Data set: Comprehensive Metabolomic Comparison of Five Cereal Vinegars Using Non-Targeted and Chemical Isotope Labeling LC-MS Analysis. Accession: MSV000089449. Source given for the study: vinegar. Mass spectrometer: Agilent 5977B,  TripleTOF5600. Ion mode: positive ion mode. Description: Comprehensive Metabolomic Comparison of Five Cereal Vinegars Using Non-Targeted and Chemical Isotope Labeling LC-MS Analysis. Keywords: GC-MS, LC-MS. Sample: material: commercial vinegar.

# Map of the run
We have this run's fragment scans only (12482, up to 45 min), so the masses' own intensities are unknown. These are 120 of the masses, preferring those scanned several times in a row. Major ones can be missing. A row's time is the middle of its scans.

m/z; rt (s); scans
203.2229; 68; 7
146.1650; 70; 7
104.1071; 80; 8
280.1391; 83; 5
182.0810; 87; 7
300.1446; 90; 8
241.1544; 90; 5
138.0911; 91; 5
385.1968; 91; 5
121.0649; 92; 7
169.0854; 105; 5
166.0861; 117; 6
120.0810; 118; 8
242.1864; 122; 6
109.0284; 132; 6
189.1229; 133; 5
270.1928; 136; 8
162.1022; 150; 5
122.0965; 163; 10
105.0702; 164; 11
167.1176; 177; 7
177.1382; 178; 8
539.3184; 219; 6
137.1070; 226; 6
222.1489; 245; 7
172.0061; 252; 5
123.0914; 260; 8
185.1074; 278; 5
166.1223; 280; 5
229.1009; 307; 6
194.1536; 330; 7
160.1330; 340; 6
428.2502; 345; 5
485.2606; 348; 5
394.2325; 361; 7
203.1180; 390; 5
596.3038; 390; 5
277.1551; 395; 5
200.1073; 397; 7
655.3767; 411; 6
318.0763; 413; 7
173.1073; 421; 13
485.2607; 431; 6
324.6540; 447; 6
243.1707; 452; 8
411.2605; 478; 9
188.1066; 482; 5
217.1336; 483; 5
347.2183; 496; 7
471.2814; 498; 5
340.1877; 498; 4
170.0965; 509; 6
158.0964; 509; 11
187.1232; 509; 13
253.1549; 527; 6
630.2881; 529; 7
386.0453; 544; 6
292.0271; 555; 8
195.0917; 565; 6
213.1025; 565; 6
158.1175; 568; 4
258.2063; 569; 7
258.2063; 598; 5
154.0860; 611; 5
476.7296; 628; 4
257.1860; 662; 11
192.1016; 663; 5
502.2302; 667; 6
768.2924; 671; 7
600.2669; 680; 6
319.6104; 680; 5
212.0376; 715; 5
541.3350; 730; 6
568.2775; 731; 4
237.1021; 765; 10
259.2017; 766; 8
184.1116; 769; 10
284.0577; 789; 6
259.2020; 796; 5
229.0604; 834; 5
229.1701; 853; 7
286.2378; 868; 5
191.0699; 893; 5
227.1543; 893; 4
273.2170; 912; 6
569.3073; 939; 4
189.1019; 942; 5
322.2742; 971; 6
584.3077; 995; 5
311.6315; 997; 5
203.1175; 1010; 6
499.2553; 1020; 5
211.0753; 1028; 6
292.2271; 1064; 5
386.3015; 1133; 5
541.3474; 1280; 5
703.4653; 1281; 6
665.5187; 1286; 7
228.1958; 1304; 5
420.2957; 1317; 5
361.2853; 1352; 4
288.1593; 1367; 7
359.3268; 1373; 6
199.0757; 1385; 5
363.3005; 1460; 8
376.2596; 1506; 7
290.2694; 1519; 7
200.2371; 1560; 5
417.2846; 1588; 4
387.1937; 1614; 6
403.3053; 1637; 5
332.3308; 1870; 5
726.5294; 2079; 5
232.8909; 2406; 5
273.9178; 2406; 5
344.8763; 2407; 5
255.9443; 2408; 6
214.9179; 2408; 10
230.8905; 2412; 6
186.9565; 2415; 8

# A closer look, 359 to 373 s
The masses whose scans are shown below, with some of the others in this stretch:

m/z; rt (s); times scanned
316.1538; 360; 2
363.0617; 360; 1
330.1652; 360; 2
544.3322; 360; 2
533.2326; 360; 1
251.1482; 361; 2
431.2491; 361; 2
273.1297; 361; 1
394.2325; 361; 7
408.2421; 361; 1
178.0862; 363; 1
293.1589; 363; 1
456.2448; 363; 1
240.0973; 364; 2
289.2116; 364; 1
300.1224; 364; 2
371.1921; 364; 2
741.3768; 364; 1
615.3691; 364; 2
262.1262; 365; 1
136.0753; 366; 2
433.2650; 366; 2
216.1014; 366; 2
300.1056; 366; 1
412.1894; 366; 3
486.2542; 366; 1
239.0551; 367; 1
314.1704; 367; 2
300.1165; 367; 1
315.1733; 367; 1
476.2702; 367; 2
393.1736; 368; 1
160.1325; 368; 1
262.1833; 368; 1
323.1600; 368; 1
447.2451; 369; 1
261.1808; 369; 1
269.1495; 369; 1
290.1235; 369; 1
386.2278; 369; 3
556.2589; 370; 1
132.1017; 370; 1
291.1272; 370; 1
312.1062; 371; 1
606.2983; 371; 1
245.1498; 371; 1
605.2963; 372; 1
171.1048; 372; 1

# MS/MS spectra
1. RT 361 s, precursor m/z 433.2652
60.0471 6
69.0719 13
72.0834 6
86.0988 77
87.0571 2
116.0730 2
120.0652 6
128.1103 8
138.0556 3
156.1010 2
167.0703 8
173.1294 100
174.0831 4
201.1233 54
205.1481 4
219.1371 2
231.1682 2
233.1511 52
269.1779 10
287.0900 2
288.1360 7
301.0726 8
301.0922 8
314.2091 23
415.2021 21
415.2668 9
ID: Likely formula C19H36N4O7 ([M+H]+, ion C19H37N4O7+). (p = 0.95).
Possible structures for C19H36N4O7 [M+H]+ (probability): CC(C)CC(NC(=O)C(NC(=O)C(N)C(C)O)C(C)C)C(=O)NC(C(=O)O)C(C)O (in silico): 8%; CCC(C)C(NC(=O)C(NC(=O)C(N)C(C)O)C(C)C)C(=O)NC(C(=O)O)C(C)O (in silico): 3%; something else: 89%
Assigned peaks: 314.2091 = C15H28N3O4+ (C4H9NO3 lost); 269.1779 = C16H21N4+; 233.1511 = C10H21N2O4+; 201.1233 = C9H17N2O3+; 173.1294 = C8H17N2O2+; 167.0703 = C9H11O3+; 120.0652 = C4H10NO3+

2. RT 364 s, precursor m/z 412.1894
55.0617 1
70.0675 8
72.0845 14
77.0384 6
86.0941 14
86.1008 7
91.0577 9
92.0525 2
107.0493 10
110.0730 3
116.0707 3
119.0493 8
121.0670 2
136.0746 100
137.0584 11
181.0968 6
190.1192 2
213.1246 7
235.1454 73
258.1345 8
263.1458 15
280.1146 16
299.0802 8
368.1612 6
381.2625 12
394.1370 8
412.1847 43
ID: Likely formula C19H29N3O5S ([M+H]+, ion C19H30N3O5S+).

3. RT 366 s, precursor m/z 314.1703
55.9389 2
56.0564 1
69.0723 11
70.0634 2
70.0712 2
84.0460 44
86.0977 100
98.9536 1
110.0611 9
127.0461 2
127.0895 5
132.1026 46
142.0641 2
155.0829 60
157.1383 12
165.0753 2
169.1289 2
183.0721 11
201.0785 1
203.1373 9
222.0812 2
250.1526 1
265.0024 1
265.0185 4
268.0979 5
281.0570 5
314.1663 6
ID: Low-mass fragments fit 110.0611 C6H8NO+, 86.0977 C5H12N+. Often a marker: 86.0977 (leucine or isoleucine immonium); isomers are possible.

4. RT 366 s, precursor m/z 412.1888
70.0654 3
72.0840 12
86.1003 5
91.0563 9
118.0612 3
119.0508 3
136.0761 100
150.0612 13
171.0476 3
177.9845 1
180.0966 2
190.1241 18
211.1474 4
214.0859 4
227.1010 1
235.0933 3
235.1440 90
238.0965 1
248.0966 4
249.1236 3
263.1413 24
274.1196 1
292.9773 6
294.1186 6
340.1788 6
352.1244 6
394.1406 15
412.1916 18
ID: Likely formula C19H29N3O5S ([M+H]+, ion C19H30N3O5S+). (p = 0.95).
Possible structures for C19H29N3O5S [M+H]+ (probability): Tyr-Val-Met, CSCCC(NC(=O)C(NC(=O)C(N)Cc1ccc(O)cc1)C(C)C)C(=O)O: 45%; something else: 55%
Assigned peaks: 412.1916 = C19H30N3O5S+ (precursor); 352.1244 = C17H22NO5S+ (C2H8N2 lost); 294.1186 = C15H20NO3S+ (C4H10N2O2 lost); 248.0966 = C10H18NO4S+ (C9H12N2O lost); 235.1440 = C13H19N2O2+ (C6H11NO3S lost); 190.1241 = C12H16NO+; 136.0761 = C8H10NO+

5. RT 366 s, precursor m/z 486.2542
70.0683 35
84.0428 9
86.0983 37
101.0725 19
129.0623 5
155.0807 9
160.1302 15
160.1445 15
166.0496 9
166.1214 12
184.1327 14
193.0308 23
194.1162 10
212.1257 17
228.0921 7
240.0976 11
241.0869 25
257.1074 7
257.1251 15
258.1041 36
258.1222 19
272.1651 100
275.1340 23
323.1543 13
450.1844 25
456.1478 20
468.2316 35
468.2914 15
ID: Best ion formula, uncertain: C21H36N5O8+. The call may need more than this one scan. (p = 0.51).
Assigned peaks: 275.1340 = C10H19N4O5+; 272.1651 = C17H22NO2+; 257.1074 = C18H13N2+; 241.0869 = C15H13O3+; 240.0976 = C10H14N3O4+; 212.1257 = C6H18N3O5+; 184.1327 = C10H18NO2+; 166.1214 = C8H14N4+•; 166.0496 = C8H8NO3+; 160.1445 = C7H18N3O+

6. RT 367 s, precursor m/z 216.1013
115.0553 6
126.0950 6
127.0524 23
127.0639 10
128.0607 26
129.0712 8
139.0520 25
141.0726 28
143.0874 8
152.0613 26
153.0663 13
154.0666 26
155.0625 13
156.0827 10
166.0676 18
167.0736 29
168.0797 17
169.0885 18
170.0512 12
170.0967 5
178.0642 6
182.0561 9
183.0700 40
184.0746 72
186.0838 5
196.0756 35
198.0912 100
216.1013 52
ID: Mass differences fit H2O to 198.0912. Low-mass fragments fit 129.0712 C10H9+, 115.0553 C9H7+.

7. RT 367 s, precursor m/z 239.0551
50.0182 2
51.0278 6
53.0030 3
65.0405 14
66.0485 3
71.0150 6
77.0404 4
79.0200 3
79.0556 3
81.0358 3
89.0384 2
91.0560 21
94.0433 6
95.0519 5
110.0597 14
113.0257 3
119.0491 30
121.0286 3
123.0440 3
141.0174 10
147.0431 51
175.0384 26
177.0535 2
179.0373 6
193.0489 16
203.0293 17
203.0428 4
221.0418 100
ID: Ion formula C11H11O6+; adduct and structure open. This ion alone may not settle the call.

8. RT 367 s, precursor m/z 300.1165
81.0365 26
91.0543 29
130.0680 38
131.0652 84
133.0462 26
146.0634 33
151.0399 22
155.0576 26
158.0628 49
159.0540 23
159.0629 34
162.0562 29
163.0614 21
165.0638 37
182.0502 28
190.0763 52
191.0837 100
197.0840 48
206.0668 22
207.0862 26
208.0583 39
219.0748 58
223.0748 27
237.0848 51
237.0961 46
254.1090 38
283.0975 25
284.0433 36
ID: Low-mass fragments fit 91.0543 C7H7+. Often a marker: 91.0543 (benzyl or tropylium); isomers are possible.

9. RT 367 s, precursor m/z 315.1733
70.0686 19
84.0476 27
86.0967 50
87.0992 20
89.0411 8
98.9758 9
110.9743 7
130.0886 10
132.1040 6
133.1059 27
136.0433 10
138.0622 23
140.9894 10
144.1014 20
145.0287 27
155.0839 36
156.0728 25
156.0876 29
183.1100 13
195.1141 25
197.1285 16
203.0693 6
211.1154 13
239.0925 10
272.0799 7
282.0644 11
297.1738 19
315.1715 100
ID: Best ion formula, uncertain: C14H24N3O5+. The selected precursor is its M+1 isotope peak.

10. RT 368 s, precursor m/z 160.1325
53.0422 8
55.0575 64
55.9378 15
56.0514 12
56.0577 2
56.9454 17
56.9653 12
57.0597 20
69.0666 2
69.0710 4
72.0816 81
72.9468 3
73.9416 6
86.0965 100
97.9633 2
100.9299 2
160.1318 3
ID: Ion formula C8H18NO2+; adduct and structure open. (p = 1.00). Class: Carboxylic acids and derivatives.
Assigned peaks: 160.1318 = C8H18NO2+ (precursor); 86.0965 = C5H12N+ (C3H6O2 lost); 72.0816 = C4H10N+ (C4H8O2 lost)

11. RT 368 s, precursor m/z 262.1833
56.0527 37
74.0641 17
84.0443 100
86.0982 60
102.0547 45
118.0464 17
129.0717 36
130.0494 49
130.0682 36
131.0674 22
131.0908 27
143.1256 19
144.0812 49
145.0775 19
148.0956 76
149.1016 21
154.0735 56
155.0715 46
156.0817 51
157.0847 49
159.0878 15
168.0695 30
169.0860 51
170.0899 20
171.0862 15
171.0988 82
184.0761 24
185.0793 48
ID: Low-mass fragments fit 102.0547 C4H8NO2+.

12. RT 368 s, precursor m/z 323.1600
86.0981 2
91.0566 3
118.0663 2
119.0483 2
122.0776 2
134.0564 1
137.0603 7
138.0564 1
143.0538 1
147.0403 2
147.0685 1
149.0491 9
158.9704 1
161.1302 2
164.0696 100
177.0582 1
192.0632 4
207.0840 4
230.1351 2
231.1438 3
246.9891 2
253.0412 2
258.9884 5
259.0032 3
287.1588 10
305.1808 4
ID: Likely formula C16H22N2O5 ([M+H]+, ion C16H23N2O5+). (p = 0.93). Class: Carboxylic acids and derivatives.
Assigned peaks: 137.0603 = C8H9O2+ (C8H14N2O3 lost)

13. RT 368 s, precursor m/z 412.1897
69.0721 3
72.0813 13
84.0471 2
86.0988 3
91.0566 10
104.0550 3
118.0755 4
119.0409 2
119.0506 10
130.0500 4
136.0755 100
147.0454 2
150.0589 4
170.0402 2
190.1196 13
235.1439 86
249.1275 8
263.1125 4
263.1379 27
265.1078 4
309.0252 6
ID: Likely formula C19H29N3O5S ([M+H]+, ion C19H30N3O5S+). (p = 0.97).
Possible structures for C19H29N3O5S [M+H]+ (probability): Tyr-Val-Met, CSCCC(NC(=O)C(NC(=O)C(N)Cc1ccc(O)cc1)C(C)C)C(=O)O: 45%; something else: 55%
Assigned peaks: 265.1078 = C14H17O5+ (C5H13N3S lost); 263.1379 = C14H19N2O3+ (C5H11NO2S lost); 263.1125 = C15H19O2S+ (C4H11N3O3 lost); 235.1439 = C13H19N2O2+ (C6H11NO3S lost); 190.1196 = C7H16N3O3+; 150.0589 = C5H12NO2S+; 136.0755 = C8H10NO+; 119.0506 = C8H7O+; 72.0813 = C4H10N+

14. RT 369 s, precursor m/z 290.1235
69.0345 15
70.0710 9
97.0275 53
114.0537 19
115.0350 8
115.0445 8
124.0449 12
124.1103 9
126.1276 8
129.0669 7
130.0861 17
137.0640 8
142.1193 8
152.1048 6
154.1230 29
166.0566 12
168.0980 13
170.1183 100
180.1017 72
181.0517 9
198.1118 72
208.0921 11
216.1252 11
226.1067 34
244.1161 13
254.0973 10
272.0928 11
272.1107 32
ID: Likely formula C12H19NO7 ([M+H]+, ion C12H20NO7+). (p = 0.92). Class: Carboxylic acids and derivatives.
Assigned peaks: 226.1067 = C11H16NO4+ (CH2O2 + H2O lost); 216.1252 = C10H18NO4+ (C2H2O3 lost); 198.1118 = C10H16NO3+ (C2H4O4 lost); 180.1017 = C10H14NO2+ (C2H6O5 lost); 170.1183 = C9H16NO2+ (C3H4O5 lost); 154.1230 = C9H16NO+ (C3H4O6 lost); 130.0861 = C6H12NO2+ (C6H8O5 lost); 126.1276 = C8H16N+ (C4H4O7 lost); 69.0345 = C4H5O+

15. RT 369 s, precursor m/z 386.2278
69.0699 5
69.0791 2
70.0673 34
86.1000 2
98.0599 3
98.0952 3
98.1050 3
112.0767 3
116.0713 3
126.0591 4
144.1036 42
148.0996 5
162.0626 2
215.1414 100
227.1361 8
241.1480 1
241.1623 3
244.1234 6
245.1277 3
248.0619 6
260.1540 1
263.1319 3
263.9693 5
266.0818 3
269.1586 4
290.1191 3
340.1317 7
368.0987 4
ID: Best ion formula, uncertain: C18H32N3O6+. A better scan would help confirm this.

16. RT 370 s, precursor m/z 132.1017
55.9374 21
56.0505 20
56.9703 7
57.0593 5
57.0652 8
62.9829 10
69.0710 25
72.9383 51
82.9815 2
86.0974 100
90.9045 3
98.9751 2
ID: Ion formula C6H14NO2+; adduct and structure open. (p = 1.00). Class: Carboxylic acids and derivatives. May be an in-source fragment.
Assigned peaks: 86.0974 = C5H12N+ (CH2O2 lost); 69.0710 = C5H9+ (CH5NO2 lost); 56.0505 = C3H6N+ (C3H8O2 lost)

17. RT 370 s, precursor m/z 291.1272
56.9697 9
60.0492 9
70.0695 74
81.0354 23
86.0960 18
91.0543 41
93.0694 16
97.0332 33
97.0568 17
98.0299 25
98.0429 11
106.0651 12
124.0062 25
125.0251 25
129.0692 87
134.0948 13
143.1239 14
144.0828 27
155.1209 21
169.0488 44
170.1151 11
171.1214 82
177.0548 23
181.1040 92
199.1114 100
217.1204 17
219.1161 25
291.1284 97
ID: Best ion formula, uncertain: C12H20NO7+. The selected precursor is its M+1 isotope peak.

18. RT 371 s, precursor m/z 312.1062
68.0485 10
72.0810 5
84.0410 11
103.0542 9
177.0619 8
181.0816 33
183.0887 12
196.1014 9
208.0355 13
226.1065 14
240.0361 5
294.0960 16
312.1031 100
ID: Elutes with scan 14, and together they fit one molecule, C12H19NO7, as [M+H]+ there and [M+Na]+ here. From this scan alone: Mass differences fit H2O to 294.0960, C3H2O3 to 226.1065. Low-mass fragments fit 103.0542 C8H7+, 72.0810 C4H10N+.

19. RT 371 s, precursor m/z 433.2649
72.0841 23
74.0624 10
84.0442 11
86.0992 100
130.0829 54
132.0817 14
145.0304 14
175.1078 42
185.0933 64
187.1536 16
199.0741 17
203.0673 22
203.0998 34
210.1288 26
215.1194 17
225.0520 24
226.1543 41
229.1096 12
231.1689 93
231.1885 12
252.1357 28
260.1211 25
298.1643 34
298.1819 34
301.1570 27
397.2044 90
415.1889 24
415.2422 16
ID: Ion formula C19H37N4O7+; adduct and structure open. A better scan would help confirm this.

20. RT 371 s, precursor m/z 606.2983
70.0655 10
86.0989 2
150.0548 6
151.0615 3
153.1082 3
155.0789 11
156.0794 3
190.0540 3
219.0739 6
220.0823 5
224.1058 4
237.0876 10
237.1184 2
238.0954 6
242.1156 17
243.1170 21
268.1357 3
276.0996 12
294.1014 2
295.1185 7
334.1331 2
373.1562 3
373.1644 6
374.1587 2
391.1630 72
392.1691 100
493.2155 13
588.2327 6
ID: Likely formula C25H44N6O9S ([M+H]+, ion C25H45N6O9S+). The selected precursor is its M+1 isotope peak. (p = 0.70)

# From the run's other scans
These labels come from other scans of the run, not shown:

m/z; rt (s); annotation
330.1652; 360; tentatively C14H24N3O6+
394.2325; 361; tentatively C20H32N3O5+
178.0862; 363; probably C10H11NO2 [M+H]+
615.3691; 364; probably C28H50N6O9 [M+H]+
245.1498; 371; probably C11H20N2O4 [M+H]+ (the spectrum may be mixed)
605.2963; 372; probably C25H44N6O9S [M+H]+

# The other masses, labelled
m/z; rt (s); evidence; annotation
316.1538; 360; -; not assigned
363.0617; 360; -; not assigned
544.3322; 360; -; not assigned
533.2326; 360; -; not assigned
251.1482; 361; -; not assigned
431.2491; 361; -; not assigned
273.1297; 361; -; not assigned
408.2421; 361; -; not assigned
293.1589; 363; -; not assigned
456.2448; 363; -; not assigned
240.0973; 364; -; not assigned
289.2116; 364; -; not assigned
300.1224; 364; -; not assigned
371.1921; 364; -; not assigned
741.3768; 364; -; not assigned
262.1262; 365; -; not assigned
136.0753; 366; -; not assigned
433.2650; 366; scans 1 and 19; probably C19H36N4O7 [M+H]+
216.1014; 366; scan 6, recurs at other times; not assigned (perhaps background, or a peak's tail)
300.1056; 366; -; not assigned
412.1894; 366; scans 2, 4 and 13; probably C19H29N3O5S [M+H]+
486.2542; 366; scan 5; tentatively C21H36N5O8+
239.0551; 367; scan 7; probably C11H11O6+
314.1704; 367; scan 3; not assigned
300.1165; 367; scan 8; not assigned
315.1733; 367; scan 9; perhaps an isotope peak of C14H24N3O5+
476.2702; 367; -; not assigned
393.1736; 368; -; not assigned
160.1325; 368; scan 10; C8H18NO2+
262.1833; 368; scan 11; not assigned
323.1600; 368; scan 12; probably C16H22N2O5 [M+H]+
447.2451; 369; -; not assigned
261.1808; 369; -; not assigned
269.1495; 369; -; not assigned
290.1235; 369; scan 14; probably C12H19NO7 [M+H]+
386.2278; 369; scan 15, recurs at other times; tentatively C18H32N3O6+ (perhaps background, or a peak's tail)
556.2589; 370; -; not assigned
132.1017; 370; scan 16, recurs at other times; C6H14NO2+ (perhaps background, or a peak's tail)
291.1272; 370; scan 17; perhaps an isotope peak of C12H20NO7+
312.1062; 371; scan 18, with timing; probably [M+Na]+ of the molecule that gives 290.1235 (C12H19NO7)
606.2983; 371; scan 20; perhaps an isotope peak of C25H45N6O9S+
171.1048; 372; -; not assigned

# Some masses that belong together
- At 369 s, 2 masses probably come from one molecule, C12H19NO7: 290.1235 [M+H]+ and 312.1062 [M+Na]+.